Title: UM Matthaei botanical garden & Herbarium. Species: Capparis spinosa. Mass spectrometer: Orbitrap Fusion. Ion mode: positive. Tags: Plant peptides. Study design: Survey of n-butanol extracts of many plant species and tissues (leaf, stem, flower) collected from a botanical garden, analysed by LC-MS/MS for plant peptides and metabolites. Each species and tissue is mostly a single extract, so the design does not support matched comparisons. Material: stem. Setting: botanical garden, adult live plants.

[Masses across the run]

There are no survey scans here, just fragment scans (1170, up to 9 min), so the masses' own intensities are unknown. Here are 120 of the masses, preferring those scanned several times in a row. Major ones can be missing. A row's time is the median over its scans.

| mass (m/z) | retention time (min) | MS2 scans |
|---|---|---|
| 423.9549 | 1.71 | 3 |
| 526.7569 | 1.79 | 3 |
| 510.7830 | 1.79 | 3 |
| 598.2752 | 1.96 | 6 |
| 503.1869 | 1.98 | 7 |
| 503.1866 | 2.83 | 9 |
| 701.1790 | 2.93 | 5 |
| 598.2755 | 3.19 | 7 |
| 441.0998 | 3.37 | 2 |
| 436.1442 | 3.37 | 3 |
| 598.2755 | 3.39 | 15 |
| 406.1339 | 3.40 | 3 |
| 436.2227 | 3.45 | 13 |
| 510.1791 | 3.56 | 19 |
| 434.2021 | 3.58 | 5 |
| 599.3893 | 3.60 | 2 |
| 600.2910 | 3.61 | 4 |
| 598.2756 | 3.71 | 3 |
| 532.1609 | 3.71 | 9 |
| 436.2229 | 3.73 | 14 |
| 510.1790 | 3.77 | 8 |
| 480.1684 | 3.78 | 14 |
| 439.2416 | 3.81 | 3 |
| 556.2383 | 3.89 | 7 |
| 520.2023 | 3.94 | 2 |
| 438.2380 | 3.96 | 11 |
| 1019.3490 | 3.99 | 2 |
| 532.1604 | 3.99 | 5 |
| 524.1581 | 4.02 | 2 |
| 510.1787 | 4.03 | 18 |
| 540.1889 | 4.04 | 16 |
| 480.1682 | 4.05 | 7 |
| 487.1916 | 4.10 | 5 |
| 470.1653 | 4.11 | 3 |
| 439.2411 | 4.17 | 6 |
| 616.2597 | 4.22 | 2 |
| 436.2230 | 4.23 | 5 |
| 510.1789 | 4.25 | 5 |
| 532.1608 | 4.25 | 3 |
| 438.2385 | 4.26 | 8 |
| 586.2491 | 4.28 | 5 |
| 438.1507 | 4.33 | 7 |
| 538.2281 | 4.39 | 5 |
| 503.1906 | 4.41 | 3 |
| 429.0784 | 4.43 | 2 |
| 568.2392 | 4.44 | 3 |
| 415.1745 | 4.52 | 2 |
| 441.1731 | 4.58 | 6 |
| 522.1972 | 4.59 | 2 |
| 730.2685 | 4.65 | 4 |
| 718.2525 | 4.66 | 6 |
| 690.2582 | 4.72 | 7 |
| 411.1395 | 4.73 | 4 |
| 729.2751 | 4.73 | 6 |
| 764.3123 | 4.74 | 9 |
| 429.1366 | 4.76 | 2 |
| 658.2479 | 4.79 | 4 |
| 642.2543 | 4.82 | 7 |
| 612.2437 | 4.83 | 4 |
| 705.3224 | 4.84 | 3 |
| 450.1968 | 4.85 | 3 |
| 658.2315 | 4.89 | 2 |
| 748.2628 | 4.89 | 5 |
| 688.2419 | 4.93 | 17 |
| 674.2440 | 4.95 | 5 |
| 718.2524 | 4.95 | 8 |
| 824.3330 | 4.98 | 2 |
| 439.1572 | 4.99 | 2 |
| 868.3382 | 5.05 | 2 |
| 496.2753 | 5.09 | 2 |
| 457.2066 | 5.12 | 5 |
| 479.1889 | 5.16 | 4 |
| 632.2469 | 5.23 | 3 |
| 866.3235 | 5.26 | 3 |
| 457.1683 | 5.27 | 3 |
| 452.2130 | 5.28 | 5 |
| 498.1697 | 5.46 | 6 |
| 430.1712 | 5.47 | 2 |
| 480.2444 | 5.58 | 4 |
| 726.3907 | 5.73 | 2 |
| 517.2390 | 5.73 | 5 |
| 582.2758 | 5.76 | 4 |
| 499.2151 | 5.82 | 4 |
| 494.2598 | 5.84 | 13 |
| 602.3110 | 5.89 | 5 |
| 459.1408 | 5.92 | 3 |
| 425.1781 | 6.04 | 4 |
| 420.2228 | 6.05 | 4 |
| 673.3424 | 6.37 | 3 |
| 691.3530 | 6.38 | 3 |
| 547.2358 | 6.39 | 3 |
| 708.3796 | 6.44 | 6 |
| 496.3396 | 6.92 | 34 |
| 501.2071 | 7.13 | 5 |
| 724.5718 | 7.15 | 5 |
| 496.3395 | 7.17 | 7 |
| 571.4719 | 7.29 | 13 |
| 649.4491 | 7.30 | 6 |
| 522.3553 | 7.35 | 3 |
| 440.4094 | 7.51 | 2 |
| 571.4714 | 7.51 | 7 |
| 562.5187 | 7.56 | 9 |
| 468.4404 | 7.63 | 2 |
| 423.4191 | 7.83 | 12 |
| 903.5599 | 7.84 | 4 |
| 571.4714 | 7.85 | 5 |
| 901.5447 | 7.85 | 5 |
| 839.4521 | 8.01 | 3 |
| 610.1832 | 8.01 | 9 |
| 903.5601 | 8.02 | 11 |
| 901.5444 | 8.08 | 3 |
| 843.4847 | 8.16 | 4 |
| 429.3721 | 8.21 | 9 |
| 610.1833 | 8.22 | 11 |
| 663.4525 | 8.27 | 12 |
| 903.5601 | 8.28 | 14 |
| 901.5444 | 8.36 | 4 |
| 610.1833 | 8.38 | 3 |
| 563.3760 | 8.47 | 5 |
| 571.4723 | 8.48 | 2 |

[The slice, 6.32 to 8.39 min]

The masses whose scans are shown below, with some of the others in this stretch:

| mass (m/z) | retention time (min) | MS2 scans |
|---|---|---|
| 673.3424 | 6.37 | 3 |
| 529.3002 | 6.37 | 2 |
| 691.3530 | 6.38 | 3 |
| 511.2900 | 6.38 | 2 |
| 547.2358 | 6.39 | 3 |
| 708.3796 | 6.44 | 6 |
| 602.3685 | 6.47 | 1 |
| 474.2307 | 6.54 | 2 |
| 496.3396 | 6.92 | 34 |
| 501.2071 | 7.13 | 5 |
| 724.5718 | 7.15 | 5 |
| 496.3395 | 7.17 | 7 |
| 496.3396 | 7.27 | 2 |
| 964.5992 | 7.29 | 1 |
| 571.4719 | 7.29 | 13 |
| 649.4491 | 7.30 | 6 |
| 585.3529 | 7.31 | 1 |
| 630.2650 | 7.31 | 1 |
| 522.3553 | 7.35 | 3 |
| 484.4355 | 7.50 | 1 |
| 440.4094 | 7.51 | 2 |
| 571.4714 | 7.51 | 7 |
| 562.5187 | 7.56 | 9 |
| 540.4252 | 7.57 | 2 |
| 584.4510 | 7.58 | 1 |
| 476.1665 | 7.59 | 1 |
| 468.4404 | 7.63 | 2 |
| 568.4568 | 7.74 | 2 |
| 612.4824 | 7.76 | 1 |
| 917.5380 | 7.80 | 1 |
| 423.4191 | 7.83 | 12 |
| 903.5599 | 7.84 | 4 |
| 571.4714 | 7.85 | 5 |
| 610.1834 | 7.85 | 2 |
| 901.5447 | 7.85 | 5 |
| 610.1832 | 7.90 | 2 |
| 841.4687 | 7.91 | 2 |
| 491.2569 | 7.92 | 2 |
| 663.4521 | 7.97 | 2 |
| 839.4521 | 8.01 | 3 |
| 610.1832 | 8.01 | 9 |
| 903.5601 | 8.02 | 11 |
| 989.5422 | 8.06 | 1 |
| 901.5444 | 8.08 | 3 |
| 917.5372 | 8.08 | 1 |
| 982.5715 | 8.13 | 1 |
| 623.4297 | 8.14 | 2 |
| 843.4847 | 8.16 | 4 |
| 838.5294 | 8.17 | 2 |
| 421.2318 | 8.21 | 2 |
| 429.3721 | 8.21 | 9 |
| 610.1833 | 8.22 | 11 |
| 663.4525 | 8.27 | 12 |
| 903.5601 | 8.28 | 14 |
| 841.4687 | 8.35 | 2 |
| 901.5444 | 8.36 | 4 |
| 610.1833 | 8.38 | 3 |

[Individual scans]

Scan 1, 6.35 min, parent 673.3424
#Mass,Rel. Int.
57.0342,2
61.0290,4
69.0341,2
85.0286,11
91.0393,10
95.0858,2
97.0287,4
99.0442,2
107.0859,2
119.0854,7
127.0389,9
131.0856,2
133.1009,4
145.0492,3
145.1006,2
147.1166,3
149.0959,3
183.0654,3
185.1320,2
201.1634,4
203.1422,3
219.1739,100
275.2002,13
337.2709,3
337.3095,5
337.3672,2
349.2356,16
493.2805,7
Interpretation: Tentative composition C33H53O14+.
Peaks:
85.0286 = C4H5O2+
91.0393 = C3H7O3+
97.0287 = C5H5O2+
119.0854 = C9H11+
127.0389 = C6H7O3+
133.1009 = C10H13+
219.1739 = C15H23O+
275.2002 = C18H27O2+
337.3095 = C22H41O2+
349.2356 = C21H33O4+
493.2805 = C27H41O8+ loss of C6H12O6

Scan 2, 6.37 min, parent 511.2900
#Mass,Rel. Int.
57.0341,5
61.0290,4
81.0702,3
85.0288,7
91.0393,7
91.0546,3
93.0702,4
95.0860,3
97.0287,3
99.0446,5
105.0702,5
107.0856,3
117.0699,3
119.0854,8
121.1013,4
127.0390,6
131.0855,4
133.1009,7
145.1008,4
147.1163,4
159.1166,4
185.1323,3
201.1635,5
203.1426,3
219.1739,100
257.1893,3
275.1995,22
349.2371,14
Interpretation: Tentative composition C27H43O9+.
Peaks:
57.0341 = C3H5O+
61.0290 = C2H5O2+
85.0288 = C4H5O2+
91.0393 = C3H7O3+
99.0446 = C5H7O2+
105.0702 = C8H9+
119.0854 = C9H11+
121.1013 = C9H13+
127.0390 = C6H7O3+
131.0855 = C10H11+
133.1009 = C10H13+
145.1008 = C11H13+
159.1166 = C12H15+
201.1635 = C15H21+
219.1739 = C15H23O+
275.1995 = C18H27O2+
349.2371 = C21H33O4+ loss of C6H10O5

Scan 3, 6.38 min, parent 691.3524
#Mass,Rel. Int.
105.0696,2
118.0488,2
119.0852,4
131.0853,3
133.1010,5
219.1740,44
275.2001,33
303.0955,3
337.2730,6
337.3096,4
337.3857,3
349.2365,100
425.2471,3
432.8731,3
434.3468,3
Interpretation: Tentative composition C33H55O15+. A better scan would help confirm this.
Peaks:
119.0852 = C9H11+
133.1010 = C10H13+
219.1740 = C15H23O+
275.2001 = C18H27O2+
337.2730 = C21H37O3+
337.3096 = C22H41O2+
349.2365 = C21H33O4+

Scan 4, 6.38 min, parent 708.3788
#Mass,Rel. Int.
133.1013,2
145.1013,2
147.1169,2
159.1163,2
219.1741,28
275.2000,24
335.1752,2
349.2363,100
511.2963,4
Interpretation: Tentative composition C33H58NO15+.
Peaks:
219.1741 = C15H23O+
275.2000 = C18H27O2+
349.2363 = C21H33O4+

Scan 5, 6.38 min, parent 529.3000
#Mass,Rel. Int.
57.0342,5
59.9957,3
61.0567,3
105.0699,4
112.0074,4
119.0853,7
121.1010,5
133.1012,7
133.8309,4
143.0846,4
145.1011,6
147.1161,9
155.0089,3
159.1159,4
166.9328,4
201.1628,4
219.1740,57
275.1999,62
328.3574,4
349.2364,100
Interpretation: Tentative composition C27H45O10+. A better scan would help confirm this.
Peaks:
57.0342 = C3H5O+
119.0853 = C9H11+
121.1010 = C9H13+
133.1012 = C10H13+
145.1011 = C11H13+
147.1161 = C11H15+
159.1159 = C12H15+
201.1628 = C15H21+
219.1740 = C15H23O+
275.1999 = C18H27O2+
349.2364 = C21H33O4+ loss of C6H12O6

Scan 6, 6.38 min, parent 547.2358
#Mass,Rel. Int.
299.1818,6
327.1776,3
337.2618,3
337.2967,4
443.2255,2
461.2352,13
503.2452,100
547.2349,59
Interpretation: Tentative composition C23H40NaO13+.
Peaks:
299.1818 = C14H28NaO5+
461.2352 = C20H38NaO10+ loss of C3H2O3
503.2452 = C22H40NaO11+ loss of CO2
547.2349 = C23H40NaO13+ (precursor)

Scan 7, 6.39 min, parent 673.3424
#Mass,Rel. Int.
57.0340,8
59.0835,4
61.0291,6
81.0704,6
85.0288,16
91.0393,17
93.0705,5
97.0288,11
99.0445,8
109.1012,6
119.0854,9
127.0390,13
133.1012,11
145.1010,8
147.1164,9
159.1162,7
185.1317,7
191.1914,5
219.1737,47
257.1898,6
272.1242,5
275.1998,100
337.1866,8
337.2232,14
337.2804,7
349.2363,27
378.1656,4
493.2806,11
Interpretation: Tentative composition C33H53O14+.
Peaks:
57.0340 = C3H5O+
61.0291 = C2H5O2+
81.0704 = C6H9+
85.0288 = C4H5O2+
91.0393 = C3H7O3+
93.0705 = C7H9+
97.0288 = C5H5O2+
99.0445 = C5H7O2+
109.1012 = C8H13+
119.0854 = C9H11+
127.0390 = C6H7O3+
133.1012 = C10H13+
145.1010 = C11H13+
147.1164 = C11H15+
159.1162 = C12H15+
185.1317 = C14H17+
219.1737 = C15H23O+
257.1898 = C18H25O+
275.1998 = C18H27O2+
337.1866 = C15H29O8+
337.2232 = C16H33O7+
349.2363 = C21H33O4+
493.2806 = C27H41O8+ loss of C6H12O6

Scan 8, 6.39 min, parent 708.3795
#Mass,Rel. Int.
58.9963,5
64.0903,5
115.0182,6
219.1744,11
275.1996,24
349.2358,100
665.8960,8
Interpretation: Tentative composition C33H58NO15+.
Peaks:
219.1744 = C15H23O+
275.1996 = C18H27O2+
349.2358 = C21H33O4+

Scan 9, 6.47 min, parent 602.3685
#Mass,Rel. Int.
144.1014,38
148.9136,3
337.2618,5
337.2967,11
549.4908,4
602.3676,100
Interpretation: Candidate ion formulas, none certain: C34H52NO8+, score 0.43.

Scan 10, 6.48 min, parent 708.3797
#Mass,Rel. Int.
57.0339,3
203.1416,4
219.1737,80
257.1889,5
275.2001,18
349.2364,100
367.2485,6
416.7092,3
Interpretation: Tentative composition C33H58NO15+.
Peaks:
219.1737 = C15H23O+
257.1889 = C18H25O+
275.2001 = C18H27O2+
349.2364 = C21H33O4+
367.2485 = C21H35O5+

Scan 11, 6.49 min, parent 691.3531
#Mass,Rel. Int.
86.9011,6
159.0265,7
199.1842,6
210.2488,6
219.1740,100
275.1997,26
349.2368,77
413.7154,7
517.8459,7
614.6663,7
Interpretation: Tentative composition C33H55O15+. A better scan would help confirm this.
Peaks:
219.1740 = C15H23O+
275.1997 = C18H27O2+
349.2368 = C21H33O4+

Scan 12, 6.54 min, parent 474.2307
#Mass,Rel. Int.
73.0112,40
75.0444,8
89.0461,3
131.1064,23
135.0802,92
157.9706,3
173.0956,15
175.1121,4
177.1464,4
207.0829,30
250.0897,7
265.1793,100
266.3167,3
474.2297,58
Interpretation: Candidate ion formulas, none certain: C26H36NO5S+, score 0.82. The first would be C26H35NO5S as [M+H]+. Assuming C26H36NO5S+: peaks explained: 265.1793 C16H25O3+, 250.0897 C13H16NO2S+, 207.0829 C12H15OS+, 175.1121 C12H15O+, 173.0956 C12H13O+, 135.0802 C9H11O+, 131.1064 C7H15O2+, 75.0444 C3H7O2+, 73.0112 C3H5S+.

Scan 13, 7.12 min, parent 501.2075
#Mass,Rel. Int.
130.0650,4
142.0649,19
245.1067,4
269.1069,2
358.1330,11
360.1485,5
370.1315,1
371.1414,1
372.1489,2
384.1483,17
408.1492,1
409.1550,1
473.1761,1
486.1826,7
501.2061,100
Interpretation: Candidate ion formulas, none certain: C22H33N2O11+, score 0.54. Assuming C22H33N2O11+: fragment formulas: 473.1761 C20H29N2O11+, 384.1483 C14H26NO11+, 372.1489 C13H26NO11+, 360.1485 C12H26NO11+, 358.1330 C12H24NO11+, 269.1069 C19H13N2+, 245.1067 C17H13N2+, 142.0649 C10H8N+, 130.0650 C9H8N+.

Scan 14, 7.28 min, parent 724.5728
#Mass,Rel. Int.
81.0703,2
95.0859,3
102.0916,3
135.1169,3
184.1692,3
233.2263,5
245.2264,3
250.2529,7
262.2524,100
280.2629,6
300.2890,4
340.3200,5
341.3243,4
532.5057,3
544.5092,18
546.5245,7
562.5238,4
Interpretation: Probably HexCer 36:3;O2, C42H77NO8, as [M+H]+.
Peaks:
233.2263 = C17H29+
250.2529 = C17H32N+
262.2524 = C18H32N+
280.2629 = C18H34NO+
300.2890 = C18H38NO2+
340.3200 = C21H42NO2+
544.5092 = C36H66NO2+ loss of C6H12O6
546.5245 = C36H68NO2+ loss of C6H10O6

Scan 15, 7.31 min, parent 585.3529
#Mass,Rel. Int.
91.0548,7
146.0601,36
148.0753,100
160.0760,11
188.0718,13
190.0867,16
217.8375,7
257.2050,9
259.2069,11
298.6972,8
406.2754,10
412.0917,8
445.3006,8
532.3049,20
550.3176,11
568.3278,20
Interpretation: Mass differences fit NH3 to 568.3278. Small ions: 91.0548 C7H7+.

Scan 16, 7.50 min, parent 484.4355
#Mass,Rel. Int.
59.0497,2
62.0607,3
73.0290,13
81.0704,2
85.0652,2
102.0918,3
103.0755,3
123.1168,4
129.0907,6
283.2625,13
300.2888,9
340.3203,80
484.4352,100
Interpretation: Ion formula C29H58NO4+; adduct and structure open. Likely class: Fatty Acyls.
Peaks:
62.0607 = C2H8NO+
73.0290 = C3H5O2+
102.0918 = C5H12NO+
123.1168 = C9H15+
129.0907 = C7H13O2+
283.2625 = C18H35O2+
300.2888 = C18H38NO2+ loss of C11H20O2
340.3203 = C21H42NO2+ loss of C8H16O2
484.4352 = C29H58NO4+ (precursor)

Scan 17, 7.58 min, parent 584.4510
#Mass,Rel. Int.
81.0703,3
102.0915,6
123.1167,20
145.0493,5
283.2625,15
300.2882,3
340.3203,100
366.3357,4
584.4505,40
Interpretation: C33H62NO7+; most likely C33H61NO7 as [M+H]+. No structure assigned. Likely class: Fatty Acyls.
Ranked candidates for C33H61NO7 [M+H]+:
CCCCCCCCCCCCCCCC(=O)OCCN1C(C)(C)CC(OC(=O)CCC(=O)OCCO)CC1(C)C (in silico) (0.19)
none of these (0.81)
Peaks:
102.0915 = C5H12NO+
123.1167 = C9H15+
145.0493 = C6H9O4+
283.2625 = C18H35O2+
340.3203 = C21H42NO2+
584.4505 = C33H62NO7+ (precursor)

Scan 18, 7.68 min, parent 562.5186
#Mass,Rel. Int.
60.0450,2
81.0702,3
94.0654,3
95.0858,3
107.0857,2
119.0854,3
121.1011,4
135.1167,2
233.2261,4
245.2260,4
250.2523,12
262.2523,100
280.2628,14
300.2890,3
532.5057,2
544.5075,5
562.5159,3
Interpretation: A weak lead: Cer 36:3;O2, C36H67NO3, [M+H]+.
Peaks:
121.1011 = C9H13+
233.2261 = C17H29+
250.2523 = C17H32N+
262.2523 = C18H32N+
280.2628 = C18H34NO+
544.5075 = C36H66NO2+ loss of H2O
562.5159 = C36H68NO3+ (precursor)

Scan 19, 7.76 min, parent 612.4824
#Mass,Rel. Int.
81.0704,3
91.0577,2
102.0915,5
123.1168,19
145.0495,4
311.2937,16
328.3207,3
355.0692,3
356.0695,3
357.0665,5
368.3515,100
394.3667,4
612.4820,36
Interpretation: Tentative composition C35H66NO7+.
Ranked candidates for C35H65NO7 [M+H]+:
CCCCCCCCCCCCCCCCCC(=O)OCCN1C(C)(C)CC(OC(=O)CCC(=O)OCCO)CC1(C)C (in silico) (0.20)
none of these (0.80)
Peaks:
102.0915 = C5H12NO+
123.1168 = C9H15+
145.0495 = C6H9O4+
311.2937 = C20H39O2+
368.3515 = C23H46NO2+
394.3667 = C25H48NO2+
612.4820 = C35H66NO7+ (precursor)

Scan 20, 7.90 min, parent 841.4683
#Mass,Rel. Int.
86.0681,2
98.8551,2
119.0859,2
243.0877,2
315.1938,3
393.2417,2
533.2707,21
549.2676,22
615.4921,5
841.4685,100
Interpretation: Tentative composition C45H70NaO13+.
Peaks:
119.0859 = C9H11+
393.2417 = C26H33O3+
533.2707 = C27H42NaO9+
841.4685 = C45H70NaO13+ (precursor)

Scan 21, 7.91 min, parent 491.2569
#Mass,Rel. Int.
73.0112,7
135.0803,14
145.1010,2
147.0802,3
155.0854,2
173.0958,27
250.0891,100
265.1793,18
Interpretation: Candidate ion formulas, none certain: C26H39N2O5S+, score 0.71. The first would be C26H35NO5S as [M+NH4]+. Assuming C26H39N2O5S+: fragments: 265.1793 C16H25O3+, 250.0891 C13H16NO2S+, 173.0958 C12H13O+, 135.0803 C9H11O+, 73.0112 C3H5S+.

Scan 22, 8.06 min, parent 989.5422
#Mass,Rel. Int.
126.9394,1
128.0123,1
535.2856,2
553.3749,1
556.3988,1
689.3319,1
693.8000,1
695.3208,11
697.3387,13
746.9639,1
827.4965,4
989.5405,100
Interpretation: Tentative composition C51H82NaO17+.
Peaks:
553.3749 = C31H53O8+
689.3319 = C31H54NaO15+
695.3208 = C33H52NaO14+
989.5405 = C51H82NaO17+ (precursor)

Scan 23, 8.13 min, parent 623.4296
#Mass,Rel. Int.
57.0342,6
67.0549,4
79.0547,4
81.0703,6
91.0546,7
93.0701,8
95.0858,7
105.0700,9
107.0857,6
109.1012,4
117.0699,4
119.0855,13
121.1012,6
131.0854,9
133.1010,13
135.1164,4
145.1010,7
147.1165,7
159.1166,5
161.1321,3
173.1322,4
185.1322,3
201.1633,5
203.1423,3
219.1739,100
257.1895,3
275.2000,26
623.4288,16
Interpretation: Candidate ion formulas, none certain: C39H59O6+, score 0.62. The first would be C39H58O6 as [M+H]+. Assuming C39H59O6+: assigned product ions: 275.2000 C18H27O2+, 219.1739 C15H23O+, 201.1633 C15H21+, 159.1166 C12H15+, 147.1165 C11H15+, 145.1010 C11H13+, 135.1164 C10H15+, 133.1010 C10H13+, 131.0854 C10H11+, 121.1012 C9H13+, 119.0855 C9H11+, 107.0857 C8H11+, 105.0700 C8H9+, 95.0858 C7H11+, 93.0701 C7H9+, 91.0546 C7H7+, 81.0703 C6H9+, 57.0342 C3H5O+.

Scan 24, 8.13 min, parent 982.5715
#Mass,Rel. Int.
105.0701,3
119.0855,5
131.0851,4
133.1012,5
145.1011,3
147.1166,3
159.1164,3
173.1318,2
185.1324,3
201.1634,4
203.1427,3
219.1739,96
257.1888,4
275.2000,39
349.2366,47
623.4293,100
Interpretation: C51H84NO17+; most likely C51H80O17 as [M+NH4]+. No structure assigned.
Ranked candidates for C51H80O17 [M+NH4]+:
arabidopside D, CCC=CCC1C(=O)C=CC1CCCCCCCC(=O)OCC(COC1OC(COC2OC(CO)C(O)C(O)C2O)C(O)C(O)C1O)OC(=O)CCCCCCCC1C=CC(=O)C1CC=CCC (0.43)
none of these (0.57)
Peaks:
119.0855 = C9H11+
133.1012 = C10H13+
219.1739 = C15H23O+
257.1888 = C18H25O+
275.2000 = C18H27O2+
349.2366 = C21H33O4+
623.4293 = C39H59O6+

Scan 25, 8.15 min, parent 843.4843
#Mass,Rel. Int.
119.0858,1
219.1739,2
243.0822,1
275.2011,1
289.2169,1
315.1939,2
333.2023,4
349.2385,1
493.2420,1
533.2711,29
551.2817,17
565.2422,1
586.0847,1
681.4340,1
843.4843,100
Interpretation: Tentative composition C45H72NaO13+.
Peaks:
219.1739 = C15H23O+
333.2023 = C18H30NaO4+
843.4843 = C45H72NaO13+ (precursor)

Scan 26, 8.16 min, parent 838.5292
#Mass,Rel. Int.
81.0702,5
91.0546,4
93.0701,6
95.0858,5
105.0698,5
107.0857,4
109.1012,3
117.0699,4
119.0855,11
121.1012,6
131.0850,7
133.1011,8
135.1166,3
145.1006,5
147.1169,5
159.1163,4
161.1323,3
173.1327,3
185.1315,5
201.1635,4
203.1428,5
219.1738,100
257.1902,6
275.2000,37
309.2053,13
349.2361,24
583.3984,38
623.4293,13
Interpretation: Small ions: 147.1169 C11H15+, 145.1006 C11H13+, 133.1011 C10H13+, 131.0850 C10H11+, 121.1012 C9H13+, 119.0855 C9H11+, 105.0698 C8H9+, 95.0858 C7H11+, 93.0701 C7H9+.

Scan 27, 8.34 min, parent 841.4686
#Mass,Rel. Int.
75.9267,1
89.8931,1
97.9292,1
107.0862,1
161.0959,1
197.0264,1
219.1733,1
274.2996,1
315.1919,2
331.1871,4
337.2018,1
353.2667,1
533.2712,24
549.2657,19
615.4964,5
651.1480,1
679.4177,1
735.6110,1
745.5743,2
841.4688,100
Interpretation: Tentative composition C45H70NaO13+.
Peaks:
219.1733 = C15H23O+
315.1919 = C18H28NaO3+
331.1871 = C18H28NaO4+
549.2657 = C27H42NaO10+
679.4177 = C39H60NaO8+ loss of C6H10O5
841.4688 = C45H70NaO13+ (precursor)

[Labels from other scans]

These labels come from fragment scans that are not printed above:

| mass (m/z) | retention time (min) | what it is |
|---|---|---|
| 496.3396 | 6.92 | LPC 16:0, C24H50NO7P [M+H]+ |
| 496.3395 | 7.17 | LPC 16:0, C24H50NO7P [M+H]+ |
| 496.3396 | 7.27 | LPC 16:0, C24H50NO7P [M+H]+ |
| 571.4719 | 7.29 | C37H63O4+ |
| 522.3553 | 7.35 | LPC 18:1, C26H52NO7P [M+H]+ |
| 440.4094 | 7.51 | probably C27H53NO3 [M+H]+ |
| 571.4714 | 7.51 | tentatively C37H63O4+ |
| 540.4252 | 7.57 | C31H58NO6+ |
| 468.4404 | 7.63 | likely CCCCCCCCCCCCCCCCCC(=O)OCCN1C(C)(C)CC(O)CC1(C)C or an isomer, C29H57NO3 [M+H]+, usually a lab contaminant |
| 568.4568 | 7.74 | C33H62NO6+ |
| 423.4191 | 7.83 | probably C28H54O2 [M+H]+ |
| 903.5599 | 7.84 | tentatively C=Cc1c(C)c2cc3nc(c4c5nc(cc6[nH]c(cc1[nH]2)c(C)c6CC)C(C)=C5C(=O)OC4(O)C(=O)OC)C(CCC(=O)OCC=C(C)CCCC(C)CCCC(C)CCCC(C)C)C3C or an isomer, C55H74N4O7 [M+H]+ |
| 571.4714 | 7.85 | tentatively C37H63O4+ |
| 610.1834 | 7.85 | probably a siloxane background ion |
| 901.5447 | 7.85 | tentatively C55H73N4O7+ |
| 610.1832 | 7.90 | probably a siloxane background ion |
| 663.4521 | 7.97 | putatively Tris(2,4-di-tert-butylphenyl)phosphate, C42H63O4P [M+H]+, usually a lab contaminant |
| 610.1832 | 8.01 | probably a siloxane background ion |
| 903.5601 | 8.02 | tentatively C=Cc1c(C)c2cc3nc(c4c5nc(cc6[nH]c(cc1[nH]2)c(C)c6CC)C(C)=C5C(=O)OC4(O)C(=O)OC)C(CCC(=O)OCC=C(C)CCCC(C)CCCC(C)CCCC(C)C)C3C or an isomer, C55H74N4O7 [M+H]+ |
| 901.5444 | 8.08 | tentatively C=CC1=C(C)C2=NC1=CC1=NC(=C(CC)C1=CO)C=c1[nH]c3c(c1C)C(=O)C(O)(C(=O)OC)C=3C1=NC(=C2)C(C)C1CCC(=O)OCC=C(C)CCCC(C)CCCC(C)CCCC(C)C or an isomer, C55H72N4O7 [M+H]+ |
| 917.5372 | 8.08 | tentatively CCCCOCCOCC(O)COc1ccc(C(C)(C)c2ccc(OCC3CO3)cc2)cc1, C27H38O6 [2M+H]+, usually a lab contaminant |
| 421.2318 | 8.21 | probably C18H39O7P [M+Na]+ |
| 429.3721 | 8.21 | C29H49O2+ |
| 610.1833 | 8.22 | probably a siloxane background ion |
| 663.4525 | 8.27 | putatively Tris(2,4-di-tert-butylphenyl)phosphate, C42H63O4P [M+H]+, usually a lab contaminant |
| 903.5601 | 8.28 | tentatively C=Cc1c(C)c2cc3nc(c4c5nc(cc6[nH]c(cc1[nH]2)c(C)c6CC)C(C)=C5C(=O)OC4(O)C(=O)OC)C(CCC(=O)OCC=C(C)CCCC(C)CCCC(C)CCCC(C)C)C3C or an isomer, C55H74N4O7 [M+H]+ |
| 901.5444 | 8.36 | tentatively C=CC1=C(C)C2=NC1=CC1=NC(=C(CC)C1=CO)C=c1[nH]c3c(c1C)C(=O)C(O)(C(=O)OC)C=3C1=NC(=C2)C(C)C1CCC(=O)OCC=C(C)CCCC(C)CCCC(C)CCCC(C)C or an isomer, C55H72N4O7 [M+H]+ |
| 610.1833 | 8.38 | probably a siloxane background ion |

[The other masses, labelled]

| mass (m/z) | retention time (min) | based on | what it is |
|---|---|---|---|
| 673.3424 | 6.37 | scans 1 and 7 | tentatively C33H53O14+ |
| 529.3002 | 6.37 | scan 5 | tentatively C27H45O10+ |
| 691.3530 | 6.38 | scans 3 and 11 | tentatively C33H55O15+ |
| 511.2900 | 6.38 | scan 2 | tentatively C27H43O9+ |
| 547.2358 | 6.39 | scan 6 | tentatively C23H40NaO13+ |
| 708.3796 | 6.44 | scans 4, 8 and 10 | tentatively C33H58NO15+ |
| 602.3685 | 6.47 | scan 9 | unknown |
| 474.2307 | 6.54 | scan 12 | unknown |
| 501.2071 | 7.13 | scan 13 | unknown |
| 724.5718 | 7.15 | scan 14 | likely HexCer 36:3;O2, C42H77NO8 [M+H]+ |
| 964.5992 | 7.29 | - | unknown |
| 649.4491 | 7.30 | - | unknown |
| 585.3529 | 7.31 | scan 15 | unknown |
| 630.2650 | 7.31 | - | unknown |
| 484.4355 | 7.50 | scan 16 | C29H58NO4+ |
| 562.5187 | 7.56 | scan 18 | tentatively Cer 36:3;O2, C36H67NO3 [M+H]+ |
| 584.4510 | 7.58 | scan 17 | probably C33H61NO7 [M+H]+ |
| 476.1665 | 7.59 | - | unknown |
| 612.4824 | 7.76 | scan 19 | tentatively C35H66NO7+ |
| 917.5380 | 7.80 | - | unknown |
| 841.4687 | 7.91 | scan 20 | tentatively C45H70NaO13+ |
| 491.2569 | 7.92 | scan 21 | unknown |
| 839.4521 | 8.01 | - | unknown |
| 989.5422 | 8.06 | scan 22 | tentatively C51H82NaO17+ |
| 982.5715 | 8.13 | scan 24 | probably C51H80O17 [M+NH4]+ |
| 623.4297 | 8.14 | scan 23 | unknown |
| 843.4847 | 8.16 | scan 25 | tentatively C45H72NaO13+ |
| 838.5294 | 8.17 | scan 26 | unknown |
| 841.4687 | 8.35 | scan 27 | tentatively C45H70NaO13+ |